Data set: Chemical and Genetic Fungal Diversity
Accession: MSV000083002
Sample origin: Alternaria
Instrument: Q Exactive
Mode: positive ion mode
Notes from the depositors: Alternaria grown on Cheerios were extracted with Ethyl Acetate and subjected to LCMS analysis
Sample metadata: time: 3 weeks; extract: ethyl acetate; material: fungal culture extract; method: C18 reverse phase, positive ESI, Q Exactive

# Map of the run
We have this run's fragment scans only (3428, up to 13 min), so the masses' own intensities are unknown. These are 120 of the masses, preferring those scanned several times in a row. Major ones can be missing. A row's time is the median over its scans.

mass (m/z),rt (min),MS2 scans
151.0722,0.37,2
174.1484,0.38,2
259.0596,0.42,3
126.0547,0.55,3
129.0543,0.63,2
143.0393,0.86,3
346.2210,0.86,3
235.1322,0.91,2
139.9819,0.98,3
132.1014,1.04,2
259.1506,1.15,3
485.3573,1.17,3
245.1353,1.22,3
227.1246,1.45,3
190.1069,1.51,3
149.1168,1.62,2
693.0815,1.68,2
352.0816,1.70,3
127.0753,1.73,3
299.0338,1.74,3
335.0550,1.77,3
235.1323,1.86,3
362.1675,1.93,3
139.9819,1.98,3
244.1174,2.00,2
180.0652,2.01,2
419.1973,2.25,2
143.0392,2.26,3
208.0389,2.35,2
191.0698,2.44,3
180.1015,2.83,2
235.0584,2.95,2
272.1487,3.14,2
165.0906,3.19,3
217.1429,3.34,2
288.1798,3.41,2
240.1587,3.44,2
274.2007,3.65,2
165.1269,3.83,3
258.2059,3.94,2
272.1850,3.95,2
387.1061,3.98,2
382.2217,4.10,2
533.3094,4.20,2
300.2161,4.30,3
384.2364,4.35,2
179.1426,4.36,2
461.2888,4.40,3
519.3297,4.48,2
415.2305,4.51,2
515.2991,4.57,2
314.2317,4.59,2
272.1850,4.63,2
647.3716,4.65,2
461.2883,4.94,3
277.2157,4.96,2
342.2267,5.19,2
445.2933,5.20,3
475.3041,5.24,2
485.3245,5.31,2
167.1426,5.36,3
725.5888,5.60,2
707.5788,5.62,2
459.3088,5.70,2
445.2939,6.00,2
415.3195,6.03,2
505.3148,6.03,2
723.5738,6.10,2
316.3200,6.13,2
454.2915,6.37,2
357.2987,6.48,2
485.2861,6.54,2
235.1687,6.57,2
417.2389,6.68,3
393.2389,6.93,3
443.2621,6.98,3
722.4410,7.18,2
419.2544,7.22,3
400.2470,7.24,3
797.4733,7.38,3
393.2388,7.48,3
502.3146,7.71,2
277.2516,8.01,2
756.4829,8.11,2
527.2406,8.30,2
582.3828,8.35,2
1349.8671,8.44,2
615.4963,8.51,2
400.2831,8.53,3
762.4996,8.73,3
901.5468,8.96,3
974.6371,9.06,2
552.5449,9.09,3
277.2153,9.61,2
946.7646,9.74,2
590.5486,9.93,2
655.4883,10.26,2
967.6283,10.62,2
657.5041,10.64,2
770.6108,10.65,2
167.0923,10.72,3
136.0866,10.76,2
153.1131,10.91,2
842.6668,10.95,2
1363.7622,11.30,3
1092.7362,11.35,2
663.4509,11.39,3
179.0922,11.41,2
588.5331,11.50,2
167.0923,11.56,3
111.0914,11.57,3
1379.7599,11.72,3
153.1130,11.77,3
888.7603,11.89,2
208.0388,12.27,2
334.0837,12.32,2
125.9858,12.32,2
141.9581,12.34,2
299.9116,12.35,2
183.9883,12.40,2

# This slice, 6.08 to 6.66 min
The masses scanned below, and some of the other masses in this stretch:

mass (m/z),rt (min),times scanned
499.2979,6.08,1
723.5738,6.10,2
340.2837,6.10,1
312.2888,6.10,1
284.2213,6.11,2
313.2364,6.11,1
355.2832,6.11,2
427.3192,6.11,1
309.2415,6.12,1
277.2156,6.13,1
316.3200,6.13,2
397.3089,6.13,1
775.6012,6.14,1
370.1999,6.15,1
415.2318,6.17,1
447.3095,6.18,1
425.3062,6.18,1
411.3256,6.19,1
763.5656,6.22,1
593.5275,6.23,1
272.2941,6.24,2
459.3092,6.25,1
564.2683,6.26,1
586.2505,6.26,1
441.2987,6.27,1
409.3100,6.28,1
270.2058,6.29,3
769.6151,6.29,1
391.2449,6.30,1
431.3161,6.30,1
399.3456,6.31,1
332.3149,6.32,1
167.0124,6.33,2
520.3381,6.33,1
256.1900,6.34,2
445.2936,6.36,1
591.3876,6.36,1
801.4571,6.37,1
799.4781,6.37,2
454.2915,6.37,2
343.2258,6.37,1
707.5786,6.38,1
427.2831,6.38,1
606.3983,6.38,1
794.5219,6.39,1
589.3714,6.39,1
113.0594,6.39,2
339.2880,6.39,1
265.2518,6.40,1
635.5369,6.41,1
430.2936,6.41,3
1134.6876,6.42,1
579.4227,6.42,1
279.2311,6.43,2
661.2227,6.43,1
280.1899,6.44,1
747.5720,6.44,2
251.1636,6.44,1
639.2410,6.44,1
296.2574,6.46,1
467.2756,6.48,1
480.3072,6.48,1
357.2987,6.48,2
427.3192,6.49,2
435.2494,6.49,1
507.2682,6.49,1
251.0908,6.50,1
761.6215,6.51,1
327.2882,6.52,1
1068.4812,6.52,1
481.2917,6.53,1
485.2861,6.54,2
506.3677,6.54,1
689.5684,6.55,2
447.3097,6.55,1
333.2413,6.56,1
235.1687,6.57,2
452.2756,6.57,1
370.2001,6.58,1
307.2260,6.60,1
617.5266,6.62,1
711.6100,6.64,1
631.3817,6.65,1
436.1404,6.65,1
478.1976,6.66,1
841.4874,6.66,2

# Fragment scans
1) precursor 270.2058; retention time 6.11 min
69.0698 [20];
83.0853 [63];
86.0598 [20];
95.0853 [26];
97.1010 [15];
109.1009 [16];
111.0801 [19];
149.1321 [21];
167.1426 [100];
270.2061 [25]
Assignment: Composition C15H28NO3+; not identified further. Confidence 0.96.
Fragment ions:
  69.0698 C5H9+
  83.0853 C6H11+
  86.0598 C4H8NO+
  95.0853 C7H11+
  97.1010 C7H13+
  109.1009 C8H13+
  111.0801 C7H11O+
  149.1321 C11H17+
  167.1426 C11H19O+
  270.2061 C15H28NO3+ precursor

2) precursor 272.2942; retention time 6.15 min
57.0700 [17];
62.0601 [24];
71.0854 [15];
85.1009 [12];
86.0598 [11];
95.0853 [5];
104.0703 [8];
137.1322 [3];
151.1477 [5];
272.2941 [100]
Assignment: Ion C17H38NO+, likely [M+H]+ of C17H37NO; structure open. Confidence 0.93.
Fragment ions:
  57.0700 C4H9+
  62.0601 C2H8NO+
  71.0854 C5H11+
  85.1009 C6H13+
  95.0853 C7H11+
  137.1322 C10H17+
  272.2941 C17H38NO+ precursor

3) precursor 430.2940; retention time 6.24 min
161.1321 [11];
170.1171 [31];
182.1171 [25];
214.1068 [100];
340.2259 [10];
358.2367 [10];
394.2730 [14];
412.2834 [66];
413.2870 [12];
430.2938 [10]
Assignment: Level 2: C26H39NO4 | [M+H]+ | C12C(C)CC(C)CC1C=CC(C1(C)OC1C)C2C(=O)c1c(O)c(C(C)CC)n(C)c1O No standard was run, so an isomer is possible.
Fragment ions:
  161.1321 C12H17+
  170.1171 C9H16NO2+ (*c1c(O)c(C(C)CC)n(C)c1O)
  182.1171 C10H16NO2+
  214.1068 C10H16NO4+
  340.2259 C22H30NO2+ (C4H10O2 lost)
  358.2367 C22H32NO3+ (*C1C=CC2CC(C)CC(C)C2C1C(=O)c1c(O)c(C(C)CC)n(C)c1O)
  394.2730 C26H36NO2+ (2 H2O lost)
  412.2834 C26H38NO3+ (H2O lost)
  430.2938 C26H40NO4+ precursor

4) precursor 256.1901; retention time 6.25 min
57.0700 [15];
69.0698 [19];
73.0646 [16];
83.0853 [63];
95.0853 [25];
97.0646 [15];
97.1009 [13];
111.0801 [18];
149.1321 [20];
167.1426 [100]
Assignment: Composition C14H26NO3+; not identified further. Confidence 1.00.
Fragment ions:
  57.0700 C4H9+
  69.0698 C5H9+
  73.0646 C4H9O+
  83.0853 C6H11+
  95.0853 C7H11+
  97.0646 C6H9O+
  97.1009 C7H13+
  111.0801 C7H11O+
  149.1321 C11H17+
  167.1426 C11H19O+ (C3H7NO2 lost)

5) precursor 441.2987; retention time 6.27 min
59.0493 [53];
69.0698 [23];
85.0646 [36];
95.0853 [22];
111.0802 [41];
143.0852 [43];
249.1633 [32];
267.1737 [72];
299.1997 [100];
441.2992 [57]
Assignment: Composition C28H41O4+; not identified further. Confidence 0.98.
Fragment ions:
  59.0493 C3H7O+
  69.0698 C5H9+
  85.0646 C5H9O+
  95.0853 C7H11+
  111.0802 C7H11O+
  143.0852 C11H11+
  249.1633 C19H21+
  267.1737 C19H23O+
  299.1997 C20H27O2+
  441.2992 C28H41O4+ precursor

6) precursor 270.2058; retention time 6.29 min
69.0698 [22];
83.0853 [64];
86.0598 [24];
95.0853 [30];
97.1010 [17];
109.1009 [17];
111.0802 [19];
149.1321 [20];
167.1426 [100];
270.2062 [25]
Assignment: Composition C15H28NO3+; not identified further. Confidence 0.96.
Fragment ions:
  69.0698 C5H9+
  83.0853 C6H11+
  86.0598 C4H8NO+
  95.0853 C7H11+
  97.1010 C7H13+
  109.1009 C8H13+
  111.0802 C7H11O+
  149.1321 C11H17+
  167.1426 C11H19O+
  270.2062 C15H28NO3+ precursor

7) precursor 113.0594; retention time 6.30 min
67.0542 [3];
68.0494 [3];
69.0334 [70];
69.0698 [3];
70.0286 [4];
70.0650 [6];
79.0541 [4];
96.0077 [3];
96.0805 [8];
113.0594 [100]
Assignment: Composition C6H9O2+; not identified further. Confidence 1.00.
Structure candidates for C6H10O3 [M+H-H2O]+, most likely first:
  (Hydroxyethyl)methacrylate, C=C(C)C(=O)OCCO 0.39
  something else 0.61
Fragment ions:
  67.0542 C5H7+ (CH2O2 lost)
  69.0334 C4H5O+ (C2H4O lost)
  69.0698 C5H9+ (CO2 lost)
  113.0594 C6H9O2+ precursor

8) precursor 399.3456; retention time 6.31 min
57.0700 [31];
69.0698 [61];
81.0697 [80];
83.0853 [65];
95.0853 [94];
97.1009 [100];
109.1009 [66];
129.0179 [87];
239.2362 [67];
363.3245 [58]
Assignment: Ion C24H47O4+, likely [M+H]+ of C24H46O4; structure open. Confidence 0.93.
Fragment ions:
  57.0700 C4H9+
  69.0698 C5H9+
  81.0697 C6H9+
  83.0853 C6H11+
  95.0853 C7H11+
  97.1009 C7H13+
  109.1009 C8H13+
  239.2362 C16H31O+
  363.3245 C24H43O2+ (2 H2O lost)

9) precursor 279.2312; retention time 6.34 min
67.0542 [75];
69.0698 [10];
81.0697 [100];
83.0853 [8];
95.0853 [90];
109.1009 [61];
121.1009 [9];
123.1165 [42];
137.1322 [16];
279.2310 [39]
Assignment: Composition C18H31O2+; not identified further. Confidence 1.00. Class: Fatty Acyls.
Fragment ions:
  67.0542 C5H7+
  69.0698 C5H9+
  81.0697 C6H9+
  83.0853 C6H11+
  95.0853 C7H11+
  109.1009 C8H13+
  137.1322 C10H17+
  279.2310 C18H31O2+ precursor

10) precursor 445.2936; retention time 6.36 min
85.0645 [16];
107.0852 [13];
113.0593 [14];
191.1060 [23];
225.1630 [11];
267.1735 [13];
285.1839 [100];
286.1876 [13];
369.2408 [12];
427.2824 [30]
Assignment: Composition C27H41O5+; not identified further. Confidence 1.00.
Fragment ions:
  85.0645 C5H9O+
  107.0852 C8H11+
  113.0593 C6H9O2+
  191.1060 C12H15O2+
  225.1630 C17H21+
  267.1735 C19H23O+
  285.1839 C19H25O2+
  369.2408 C24H33O3+ (C3H8O2 lost)
  427.2824 C27H39O4+ (H2O lost)

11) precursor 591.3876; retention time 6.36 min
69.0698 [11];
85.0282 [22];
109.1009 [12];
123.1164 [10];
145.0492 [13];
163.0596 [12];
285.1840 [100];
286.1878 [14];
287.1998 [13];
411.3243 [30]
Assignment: Composition C34H55O8+; not identified further. Confidence 1.00.
Fragment ions:
  69.0698 C5H9+
  85.0282 C4H5O2+
  109.1009 C8H13+
  145.0492 C6H9O4+
  163.0596 C6H11O5+
  285.1840 C19H25O2+
  287.1998 C19H27O2+
  411.3243 C28H43O2+

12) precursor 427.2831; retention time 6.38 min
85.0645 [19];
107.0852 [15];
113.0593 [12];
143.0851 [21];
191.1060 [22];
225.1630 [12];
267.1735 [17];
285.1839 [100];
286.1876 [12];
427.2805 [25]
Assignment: Composition C27H39O4+; not identified further. Confidence 1.00.
Fragment ions:
  85.0645 C5H9O+
  107.0852 C8H11+
  113.0593 C6H9O2+
  143.0851 C11H11+
  191.1060 C12H15O2+
  225.1630 C17H21+
  267.1735 C19H23O+
  285.1839 C19H25O2+
  427.2805 C27H39O4+ precursor

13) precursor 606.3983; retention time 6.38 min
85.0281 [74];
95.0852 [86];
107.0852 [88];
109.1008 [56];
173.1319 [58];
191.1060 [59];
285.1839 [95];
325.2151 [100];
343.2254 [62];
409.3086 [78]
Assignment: Ion C34H56NO8+, likely [M+NH4]+ of C34H52O8; structure open. Confidence 0.99.
Fragment ions:
  85.0281 C4H5O2+
  95.0852 C7H11+
  107.0852 C8H11+
  109.1008 C8H13+
  173.1319 C13H17+
  191.1060 C12H15O2+
  285.1839 C19H25O2+
  325.2151 C22H29O2+
  343.2254 C22H31O3+
  409.3086 C28H41O2+

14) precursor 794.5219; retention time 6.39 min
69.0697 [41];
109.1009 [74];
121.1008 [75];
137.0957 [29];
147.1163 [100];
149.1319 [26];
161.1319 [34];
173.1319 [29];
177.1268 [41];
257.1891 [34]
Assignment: [M+NH4]+ of C40H72O14; a weak lead is Roselipin 1B, CCC(C)CC(C)CC(C)C(OC1OC(CO)C(O)C(O)C1O)C(C)C=C(C)C(O)C(C)C=C(C)C(O)C(C)C=C(C)C(=O)OCC(O)C(O)C(O)CO or something close to it. Confidence 0.51.
Structure candidates for C40H72O14 [M+NH4]+, most likely first:
  Roselipin 1B, CCC(C)CC(C)CC(C)C(OC1OC(CO)C(O)C(O)C1O)C(C)C=C(C)C(O)C(C)C=C(C)C(O)C(C)C=C(C)C(=O)OCC(O)C(O)C(O)CO 0.35
  CCC(C)CC(C)CC(C)C(OC1OC(CO)C(O)C(O)C1O)C(C)C=C(C)CC(C)(O)C=C(C)C(O)C(C)C=C(C)C(=O)OCC(O)C(O)C(O)CO 0.04
  something else 0.61
Fragment ions:
  69.0697 C5H9+
  109.1009 C8H13+
  137.0957 C9H13O+
  147.1163 C11H15+
  149.1319 C11H17+
  161.1319 C12H17+
  173.1319 C13H17+
  177.1268 C12H17O+
  257.1891 C18H25O+

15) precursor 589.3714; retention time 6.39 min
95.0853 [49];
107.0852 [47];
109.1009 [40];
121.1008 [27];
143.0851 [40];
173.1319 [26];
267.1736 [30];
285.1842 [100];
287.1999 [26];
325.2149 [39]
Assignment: Comes out with scan 13, and the two masses fit one molecule, C34H52O8, as [M+NH4]+ there and [M+H]+ here. The ion is then C34H53O8+.
Fragment ions:
  95.0853 C7H11+
  107.0852 C8H11+
  109.1009 C8H13+
  143.0851 C11H11+
  173.1319 C13H17+
  267.1736 C19H23O+
  285.1842 C19H25O2+
  287.1999 C19H27O2+
  325.2149 C22H29O2+

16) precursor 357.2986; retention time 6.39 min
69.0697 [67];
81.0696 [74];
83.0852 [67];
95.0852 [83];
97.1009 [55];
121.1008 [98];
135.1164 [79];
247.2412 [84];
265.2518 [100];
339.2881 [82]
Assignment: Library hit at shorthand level: MG 18:1 | C21H40O4 | [M+H]+.
Fragment ions:
  69.0697 C5H9+
  81.0696 C6H9+
  83.0852 C6H11+
  95.0852 C7H11+
  97.1009 C7H13+
  135.1164 C10H15+
  247.2412 C18H31+
  265.2518 C18H33O+ (C3H8O3 lost)
  339.2881 C21H39O3+ (H2O lost)

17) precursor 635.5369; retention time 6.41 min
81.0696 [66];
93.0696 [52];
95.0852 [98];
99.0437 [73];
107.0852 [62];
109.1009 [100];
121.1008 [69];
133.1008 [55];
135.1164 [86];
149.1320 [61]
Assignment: Level 4: C43H70O3 | [M+H]+.
Fragment ions:
  81.0696 C6H9+
  93.0696 C7H9+
  95.0852 C7H11+
  99.0437 C5H7O2+
  107.0852 C8H11+
  109.1009 C8H13+
  133.1008 C10H13+
  135.1164 C10H15+
  149.1320 C11H17+

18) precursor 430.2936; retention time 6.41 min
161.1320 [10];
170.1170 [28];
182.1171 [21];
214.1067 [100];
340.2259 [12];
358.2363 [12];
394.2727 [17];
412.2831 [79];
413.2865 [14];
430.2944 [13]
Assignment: Level 2: C26H39NO4 | [M+H]+ | CCC(C)c1c(O)c(C(=O)C2C3C(C)CC(C)CC3C=CC2C2(C)OC2C)c(O)n1C.
Fragment ions:
  161.1320 C12H17+
  170.1170 C9H16NO2+ (*c1c(O)c(C(C)CC)n(C)c1O)
  182.1171 C10H16NO2+
  214.1067 C10H16NO4+
  340.2259 C22H30NO2+ (C4H10O2 lost)
  358.2363 C22H32NO3+ (*C1C=CC2CC(C)CC(C)C2C1C(=O)c1c(O)c(C(C)CC)n(C)c1O)
  394.2727 C26H36NO2+ (2 H2O lost)
  412.2831 C26H38NO3+ (H2O lost)
  430.2944 C26H40NO4+ precursor

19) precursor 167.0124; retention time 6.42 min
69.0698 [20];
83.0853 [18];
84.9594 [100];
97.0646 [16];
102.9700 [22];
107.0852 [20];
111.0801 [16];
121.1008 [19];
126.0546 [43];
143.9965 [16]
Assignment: Likely inorganic or metal-containing ion. A better scan would help confirm this. Confidence 0.78.

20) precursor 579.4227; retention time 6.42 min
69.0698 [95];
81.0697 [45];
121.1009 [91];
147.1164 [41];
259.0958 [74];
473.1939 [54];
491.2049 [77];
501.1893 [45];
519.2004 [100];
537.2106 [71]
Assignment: Fragments with one fitting formula: 147.1164 C11H15+, 81.0697 C6H9+, 69.0698 C5H9+.

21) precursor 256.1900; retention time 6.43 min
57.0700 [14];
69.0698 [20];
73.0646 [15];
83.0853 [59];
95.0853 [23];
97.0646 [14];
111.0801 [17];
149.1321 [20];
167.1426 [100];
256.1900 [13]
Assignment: Composition C14H26NO3+; not identified further. Confidence 1.00.
Fragment ions:
  57.0700 C4H9+
  69.0698 C5H9+
  73.0646 C4H9O+
  83.0853 C6H11+
  95.0853 C7H11+
  97.0646 C6H9O+
  111.0801 C7H11O+
  149.1321 C11H17+
  167.1426 C11H19O+ (C3H7NO2 lost)
  256.1900 C14H26NO3+ precursor

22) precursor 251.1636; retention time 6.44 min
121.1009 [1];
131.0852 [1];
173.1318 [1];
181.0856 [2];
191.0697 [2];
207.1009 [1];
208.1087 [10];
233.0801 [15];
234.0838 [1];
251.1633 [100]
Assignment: Tentative composition C15H23O3+.

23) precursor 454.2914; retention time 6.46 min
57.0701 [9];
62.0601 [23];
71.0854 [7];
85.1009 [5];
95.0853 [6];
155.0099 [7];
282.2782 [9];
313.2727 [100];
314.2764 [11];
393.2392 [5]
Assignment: Fragments are those of a lysophosphatidylethanolamine. Mass fits LPE 16:0, C21H44NO7P, as [M+H]+.
Fragment ions:
  57.0701 C4H9+
  62.0601 C2H8NO+
  71.0854 C5H11+
  85.1009 C6H13+
  95.0853 C7H11+
  155.0099 C3H8O5P+
  282.2782 C18H36NO+
  313.2727 C19H37O3+
  393.2392 C19H38O6P+ (C2H7NO lost)

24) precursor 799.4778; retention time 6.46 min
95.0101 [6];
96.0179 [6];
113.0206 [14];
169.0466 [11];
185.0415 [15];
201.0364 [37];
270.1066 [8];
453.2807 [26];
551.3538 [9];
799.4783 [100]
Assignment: Comes out with scan 14, and the two masses fit one molecule, C40H72O14, as [M+NH4]+ there and [M+Na]+ here. The ion is then C40H72NaO14+.
Structure candidates for C40H72O14 [M+Na]+, most likely first:
  Roselipin 1B, CCC(C)CC(C)CC(C)C(OC1OC(CO)C(O)C(O)C1O)C(C)C=C(C)C(O)C(C)C=C(C)C(O)C(C)C=C(C)C(=O)OCC(O)C(O)C(O)CO 0.27
  CCC(C)CC(C)CC(C)C(OC1OC(CO)C(O)C(O)C1O)C(C)C=C(C)CC(C)(O)C=C(C)C(O)C(C)C=C(C)C(=O)OCC(O)C(O)C(O)CO 0.03
  something else 0.70
Fragment ions:
  95.0101 C3H4NaO2+
  113.0206 C3H6NaO3+
  169.0466 C6H10NaO4+
  185.0415 C6H10NaO5+
  201.0364 C6H10NaO6+
  453.2807 C23H42NaO7+
  551.3538 C29H52NaO8+
  799.4783 C40H72NaO14+ precursor

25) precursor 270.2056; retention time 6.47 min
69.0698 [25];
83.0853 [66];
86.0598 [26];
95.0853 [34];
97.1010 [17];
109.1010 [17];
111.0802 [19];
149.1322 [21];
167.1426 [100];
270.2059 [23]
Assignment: Composition C15H28NO3+; not identified further. Confidence 0.96.
Fragment ions:
  69.0698 C5H9+
  83.0853 C6H11+
  86.0598 C4H8NO+
  95.0853 C7H11+
  97.1010 C7H13+
  109.1010 C8H13+
  111.0802 C7H11O+
  149.1322 C11H17+
  167.1426 C11H19O+
  270.2059 C15H28NO3+ precursor

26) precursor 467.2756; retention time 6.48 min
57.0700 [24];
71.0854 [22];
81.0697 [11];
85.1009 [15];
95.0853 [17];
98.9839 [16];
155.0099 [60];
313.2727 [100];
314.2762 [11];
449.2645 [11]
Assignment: Tentative composition C22H44O8P+. Confidence 0.68.
Fragment ions:
  57.0700 C4H9+
  71.0854 C5H11+
  81.0697 C6H9+
  85.1009 C6H13+
  95.0853 C7H11+
  98.9839 H4O4P+
  155.0099 C3H8O5P+
  313.2727 C19H37O3+
  449.2645 C22H42O7P+ (H2O lost)

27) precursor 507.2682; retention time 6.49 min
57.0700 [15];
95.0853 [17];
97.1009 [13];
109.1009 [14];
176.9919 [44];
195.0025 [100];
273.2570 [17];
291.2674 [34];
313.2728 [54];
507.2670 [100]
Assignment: Probably LPG 16:0, C22H45O9P, as [M+Na]+. Confidence 0.84.
Fragment ions:
  57.0700 C4H9+
  95.0853 C7H11+
  97.1009 C7H13+
  109.1009 C8H13+
  176.9919 C3H7NaO5P+
  195.0025 C3H9NaO6P+
  273.2570 C20H33+
  291.2674 C20H35O+
  313.2728 C19H37O3+
  507.2670 C22H45NaO9P+ precursor

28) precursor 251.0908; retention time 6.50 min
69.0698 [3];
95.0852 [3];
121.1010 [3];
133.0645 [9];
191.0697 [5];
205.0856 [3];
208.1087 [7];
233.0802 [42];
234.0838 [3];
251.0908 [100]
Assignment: [M+H]+ of C13H14O5, probably Citrinin, CC1=C2C(=COC(C)C2C)C(=O)C(C(=O)O)=C1O. Confidence 0.78.
Structure candidates for C13H14O5 [M+H]+, most likely first:
  Citrinin, CC1=C2C(=COC(C)C2C)C(=O)C(C(=O)O)=C1O 0.78
  something else 0.22
Fragment ions:
  69.0698 C5H9+
  95.0852 C7H11+
  133.0645 C9H9O+
  191.0697 C11H11O3+ (C2H4O2 lost)
  205.0856 C12H13O3+ (CH2O2 lost)
  233.0802 C13H13O4+ (H2O lost)
  251.0908 C13H15O5+ precursor

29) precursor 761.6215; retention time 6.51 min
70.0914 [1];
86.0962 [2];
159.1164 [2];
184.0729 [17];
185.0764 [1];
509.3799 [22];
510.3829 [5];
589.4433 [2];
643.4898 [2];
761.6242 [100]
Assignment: Fragments with one fitting formula: 159.1164 C12H15+, 86.0962 C5H12N+.

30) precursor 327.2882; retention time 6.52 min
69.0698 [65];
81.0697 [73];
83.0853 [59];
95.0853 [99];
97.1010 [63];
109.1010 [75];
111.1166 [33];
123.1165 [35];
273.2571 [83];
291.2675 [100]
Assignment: Composition C20H39O3+; not identified further. Confidence 0.99.
Fragment ions:
  69.0698 C5H9+
  81.0697 C6H9+
  83.0853 C6H11+
  95.0853 C7H11+
  97.1010 C7H13+
  109.1010 C8H13+
  111.1166 C8H15+
  273.2571 C20H33+ (3 H2O lost)
  291.2675 C20H35O+ (2 H2O lost)

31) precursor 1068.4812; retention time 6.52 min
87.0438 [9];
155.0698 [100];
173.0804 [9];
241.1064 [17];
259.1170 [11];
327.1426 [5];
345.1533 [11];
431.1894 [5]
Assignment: Ion C48H78NO25+, likely [M+NH4]+ of C48H74O25; structure open. Confidence 0.90.
Structure candidates for C48H74O25 [M+NH4]+, most likely first:
  CC(O)CC(=O)OC(C)CC(=O)OC(C)CC(=O)OC(C)CC(=O)OC(C)CC(=O)OC(C)CC(=O)OC(C)CC(=O)OC(C)CC(=O)OC(C)CC(=O)OC(C)CC(=O)OC(C)CC(=O)OC(C)CC(=O)O (in silico) 0.21
  something else 0.79
Fragment ions:
  87.0438 C4H7O2+
  155.0698 C8H11O3+
  173.0804 C8H13O4+
  241.1064 C12H17O5+
  259.1170 C12H19O6+
  327.1426 C16H23O7+
  345.1533 C16H25O8+
  431.1894 C20H31O10+

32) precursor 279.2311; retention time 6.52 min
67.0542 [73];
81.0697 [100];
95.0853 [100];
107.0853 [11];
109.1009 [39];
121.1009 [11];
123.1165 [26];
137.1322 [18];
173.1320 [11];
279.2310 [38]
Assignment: Composition C18H31O2+; not identified further. Confidence 1.00. Class: Fatty Acyls.
Fragment ions:
  67.0542 C5H7+
  81.0697 C6H9+
  95.0853 C7H11+
  107.0853 C8H11+
  109.1009 C8H13+
  137.1322 C10H17+
  279.2310 C18H31O2+ precursor

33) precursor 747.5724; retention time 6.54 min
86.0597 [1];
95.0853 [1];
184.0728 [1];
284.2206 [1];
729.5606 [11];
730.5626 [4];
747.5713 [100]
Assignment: Losses from the precursor: H2O to 729.5606. Fragments with one fitting formula: 95.0853 C7H11+, 86.0597 C4H8NO+.

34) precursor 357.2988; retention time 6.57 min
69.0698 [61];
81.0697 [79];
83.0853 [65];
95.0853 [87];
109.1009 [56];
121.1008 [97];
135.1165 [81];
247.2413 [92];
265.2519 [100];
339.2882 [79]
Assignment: [M+H]+ of MG 18:1, C21H40O4; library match, given at the level the spectrum supports.
Fragment ions:
  69.0698 C5H9+
  81.0697 C6H9+
  83.0853 C6H11+
  95.0853 C7H11+
  109.1009 C8H13+
  135.1165 C10H15+
  247.2413 C18H31+
  265.2519 C18H33O+ (C3H8O3 lost)
  339.2882 C21H39O3+ (H2O lost)

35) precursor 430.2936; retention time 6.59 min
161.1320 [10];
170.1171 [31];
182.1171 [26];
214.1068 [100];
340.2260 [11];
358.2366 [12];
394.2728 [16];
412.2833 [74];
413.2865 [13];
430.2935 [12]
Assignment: [M+H]+ of C26H39NO4; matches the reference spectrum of CCC(C)c1c(O)c(C(=O)C2C3C(C)CC(C)CC3C=CC2C2(C)OC2C)c(O)n1C.
Fragment ions:
  161.1320 C12H17+
  170.1171 C9H16NO2+ (*c1c(O)c(C(C)CC)n(C)c1O)
  182.1171 C10H16NO2+
  214.1068 C10H16NO4+
  340.2260 C22H30NO2+ (C4H10O2 lost)
  358.2366 C22H32NO3+ (*C1C=CC2CC(C)CC(C)C2C1C(=O)c1c(O)c(C(C)CC)n(C)c1O)
  394.2728 C26H36NO2+ (2 H2O lost)
  412.2833 C26H38NO3+ (H2O lost)
  430.2935 C26H40NO4+ precursor

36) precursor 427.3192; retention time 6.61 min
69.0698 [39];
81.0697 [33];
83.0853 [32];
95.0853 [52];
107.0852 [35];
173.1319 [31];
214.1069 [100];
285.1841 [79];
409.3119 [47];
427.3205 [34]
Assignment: Composition C28H43O3+; not identified further. Confidence 0.99.
Fragment ions:
  69.0698 C5H9+
  81.0697 C6H9+
  83.0853 C6H11+
  95.0853 C7H11+
  107.0852 C8H11+
  173.1319 C13H17+
  285.1841 C19H25O2+
  427.3205 C28H43O3+ precursor

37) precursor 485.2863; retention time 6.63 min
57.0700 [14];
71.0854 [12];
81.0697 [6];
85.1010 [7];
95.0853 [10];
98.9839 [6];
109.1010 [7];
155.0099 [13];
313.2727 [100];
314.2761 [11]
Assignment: Appears at about the same time as scan 27, and the two masses fit one molecule, C22H45O9P, as [M+Na]+ there and [M+H]+ here. Tentative: LPG 16:0 (C22H45O9P, [M+H]+).
Fragment ions:
  109.1010 C8H13+
  155.0099 C3H8O5P+
  313.2727 C19H37O3+

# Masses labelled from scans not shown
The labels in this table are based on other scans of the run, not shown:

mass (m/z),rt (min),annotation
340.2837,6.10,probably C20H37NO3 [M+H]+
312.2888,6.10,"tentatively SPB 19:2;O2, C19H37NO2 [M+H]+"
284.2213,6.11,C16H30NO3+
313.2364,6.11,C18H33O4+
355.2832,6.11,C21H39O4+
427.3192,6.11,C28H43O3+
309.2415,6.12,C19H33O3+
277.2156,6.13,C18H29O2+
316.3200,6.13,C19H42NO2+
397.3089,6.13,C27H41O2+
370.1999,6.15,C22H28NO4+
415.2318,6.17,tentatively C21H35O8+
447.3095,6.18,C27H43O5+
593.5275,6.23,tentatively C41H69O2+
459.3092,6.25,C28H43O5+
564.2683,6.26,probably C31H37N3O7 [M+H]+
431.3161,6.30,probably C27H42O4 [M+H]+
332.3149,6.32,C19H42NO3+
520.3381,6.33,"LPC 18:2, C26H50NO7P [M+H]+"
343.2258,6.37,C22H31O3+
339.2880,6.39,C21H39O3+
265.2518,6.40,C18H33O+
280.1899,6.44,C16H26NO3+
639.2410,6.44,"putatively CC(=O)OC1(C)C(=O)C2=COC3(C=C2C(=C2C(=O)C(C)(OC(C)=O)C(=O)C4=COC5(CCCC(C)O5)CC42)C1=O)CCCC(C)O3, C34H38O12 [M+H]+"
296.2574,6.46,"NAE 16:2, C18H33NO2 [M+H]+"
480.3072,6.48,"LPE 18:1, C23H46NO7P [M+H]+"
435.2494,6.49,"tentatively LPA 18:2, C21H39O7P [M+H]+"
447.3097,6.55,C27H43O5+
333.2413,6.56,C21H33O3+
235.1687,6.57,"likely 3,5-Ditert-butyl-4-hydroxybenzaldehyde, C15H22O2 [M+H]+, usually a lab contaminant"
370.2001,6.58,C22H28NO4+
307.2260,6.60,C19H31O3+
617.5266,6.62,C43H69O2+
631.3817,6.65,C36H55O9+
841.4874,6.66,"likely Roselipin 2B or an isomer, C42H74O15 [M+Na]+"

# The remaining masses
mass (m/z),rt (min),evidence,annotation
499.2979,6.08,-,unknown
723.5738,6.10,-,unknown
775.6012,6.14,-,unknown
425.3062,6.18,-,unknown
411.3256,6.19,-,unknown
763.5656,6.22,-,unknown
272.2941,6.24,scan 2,probably C17H37NO [M+H]+
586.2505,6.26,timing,probably [M+Na]+ of the molecule that gives 564.2683 (C31H37N3O7)
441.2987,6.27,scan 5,C28H41O4+
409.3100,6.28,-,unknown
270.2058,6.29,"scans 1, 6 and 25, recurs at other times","C15H28NO3+ (perhaps background, or a peak's tail)"
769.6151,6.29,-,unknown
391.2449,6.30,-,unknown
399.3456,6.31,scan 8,probably C24H46O4 [M+H]+
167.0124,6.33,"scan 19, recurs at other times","probably an inorganic or metal-containing ion (perhaps background, or a peak's tail)"
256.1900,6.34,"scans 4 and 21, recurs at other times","C14H26NO3+ (perhaps background, or a peak's tail)"
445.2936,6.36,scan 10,C27H41O5+
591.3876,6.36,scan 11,C34H55O8+
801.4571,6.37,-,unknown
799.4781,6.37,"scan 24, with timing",probably [M+Na]+ of the molecule that gives 794.5219 (tentatively Roselipin 1B or an isomer)
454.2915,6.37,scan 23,"LPE 16:0, C21H44NO7P [M+H]+"
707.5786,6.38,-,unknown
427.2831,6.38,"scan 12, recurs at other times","C27H39O4+ (perhaps background, or a peak's tail)"
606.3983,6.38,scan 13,probably C34H52O8 [M+NH4]+
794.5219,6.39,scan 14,"tentatively Roselipin 1B or an isomer, C40H72O14 [M+NH4]+"
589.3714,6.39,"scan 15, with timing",probably [M+H]+ of the molecule that gives 606.3983 (C34H52O8)
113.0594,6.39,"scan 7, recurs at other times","C6H9O2+ (perhaps background, or a peak's tail)"
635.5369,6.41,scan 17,probably C43H70O3 [M+H]+
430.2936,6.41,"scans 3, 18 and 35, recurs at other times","putatively CCC(C)c1c(O)c(C(=O)C2C3C(C)CC(C)CC3C=CC2C2(C)OC2C)c(O)n1C, C26H39NO4 [M+H]+ (perhaps background, or a peak's tail)"
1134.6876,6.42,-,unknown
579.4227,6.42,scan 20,unknown
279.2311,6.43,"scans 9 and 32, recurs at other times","C18H31O2+ (perhaps background, or a peak's tail)"
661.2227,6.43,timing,probably [M+Na]+ of the molecule that gives 639.2410 (C34H38O12)
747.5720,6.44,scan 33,unknown
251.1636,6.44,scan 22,tentatively C15H23O3+
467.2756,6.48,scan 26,tentatively C22H44O8P+
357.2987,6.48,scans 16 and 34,"putatively MG 18:1, C21H40O4 [M+H]+"
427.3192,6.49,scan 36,C28H43O3+
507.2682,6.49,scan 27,"likely LPG 16:0, C22H45O9P [M+Na]+"
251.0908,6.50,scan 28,"likely Citrinin, C13H14O5 [M+H]+"
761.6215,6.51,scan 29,unknown
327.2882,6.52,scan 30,C20H39O3+
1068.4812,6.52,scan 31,probably C48H74O25 [M+NH4]+
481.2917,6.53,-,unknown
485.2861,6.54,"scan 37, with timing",probably [M+H]+ of the molecule that gives 507.2682 (likely LPG 16:0)
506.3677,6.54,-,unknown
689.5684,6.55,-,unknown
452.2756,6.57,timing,probably [M+NH4]+ of the molecule that gives 435.2494 (tentatively LPA 18:2)
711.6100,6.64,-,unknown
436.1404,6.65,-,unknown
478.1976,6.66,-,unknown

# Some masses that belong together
- At 6.26 min, 2 masses probably come from one molecule, C31H37N3O7: 564.2683 [M+H]+ and 586.2505 [M+Na]+.
- At 6.38 min, 2 masses probably come from one molecule, C34H52O8: 606.3983 [M+NH4]+ and 589.3714 [M+H]+.
- At 6.39 min, 2 masses probably come from one molecule, tentatively Roselipin 1B or an isomer (C40H72O14): 794.5219 [M+NH4]+ and 799.4781 [M+Na]+.
- At 6.44 min, 2 masses probably come from one molecule, putatively CC(=O)OC1(C)C(=O)C2=COC3(C=C2C(=C2C(=O)C(C)(OC(C)=O)C(=O)C4=COC5(CCCC(C)O5)CC42)C1=O)CCCC(C)O3 (C34H38O12): 639.2410 [M+H]+ and 661.2227 [M+Na]+.
- At 6.49 min, 2 masses probably come from one molecule, tentatively LPA 18:2 (C21H39O7P): 435.2494 [M+H]+ and 452.2756 [M+NH4]+.
- At 6.49 min, 2 masses probably come from one molecule, likely LPG 16:0 (C22H45O9P): 507.2682 [M+Na]+ and 485.2861 [M+H]+.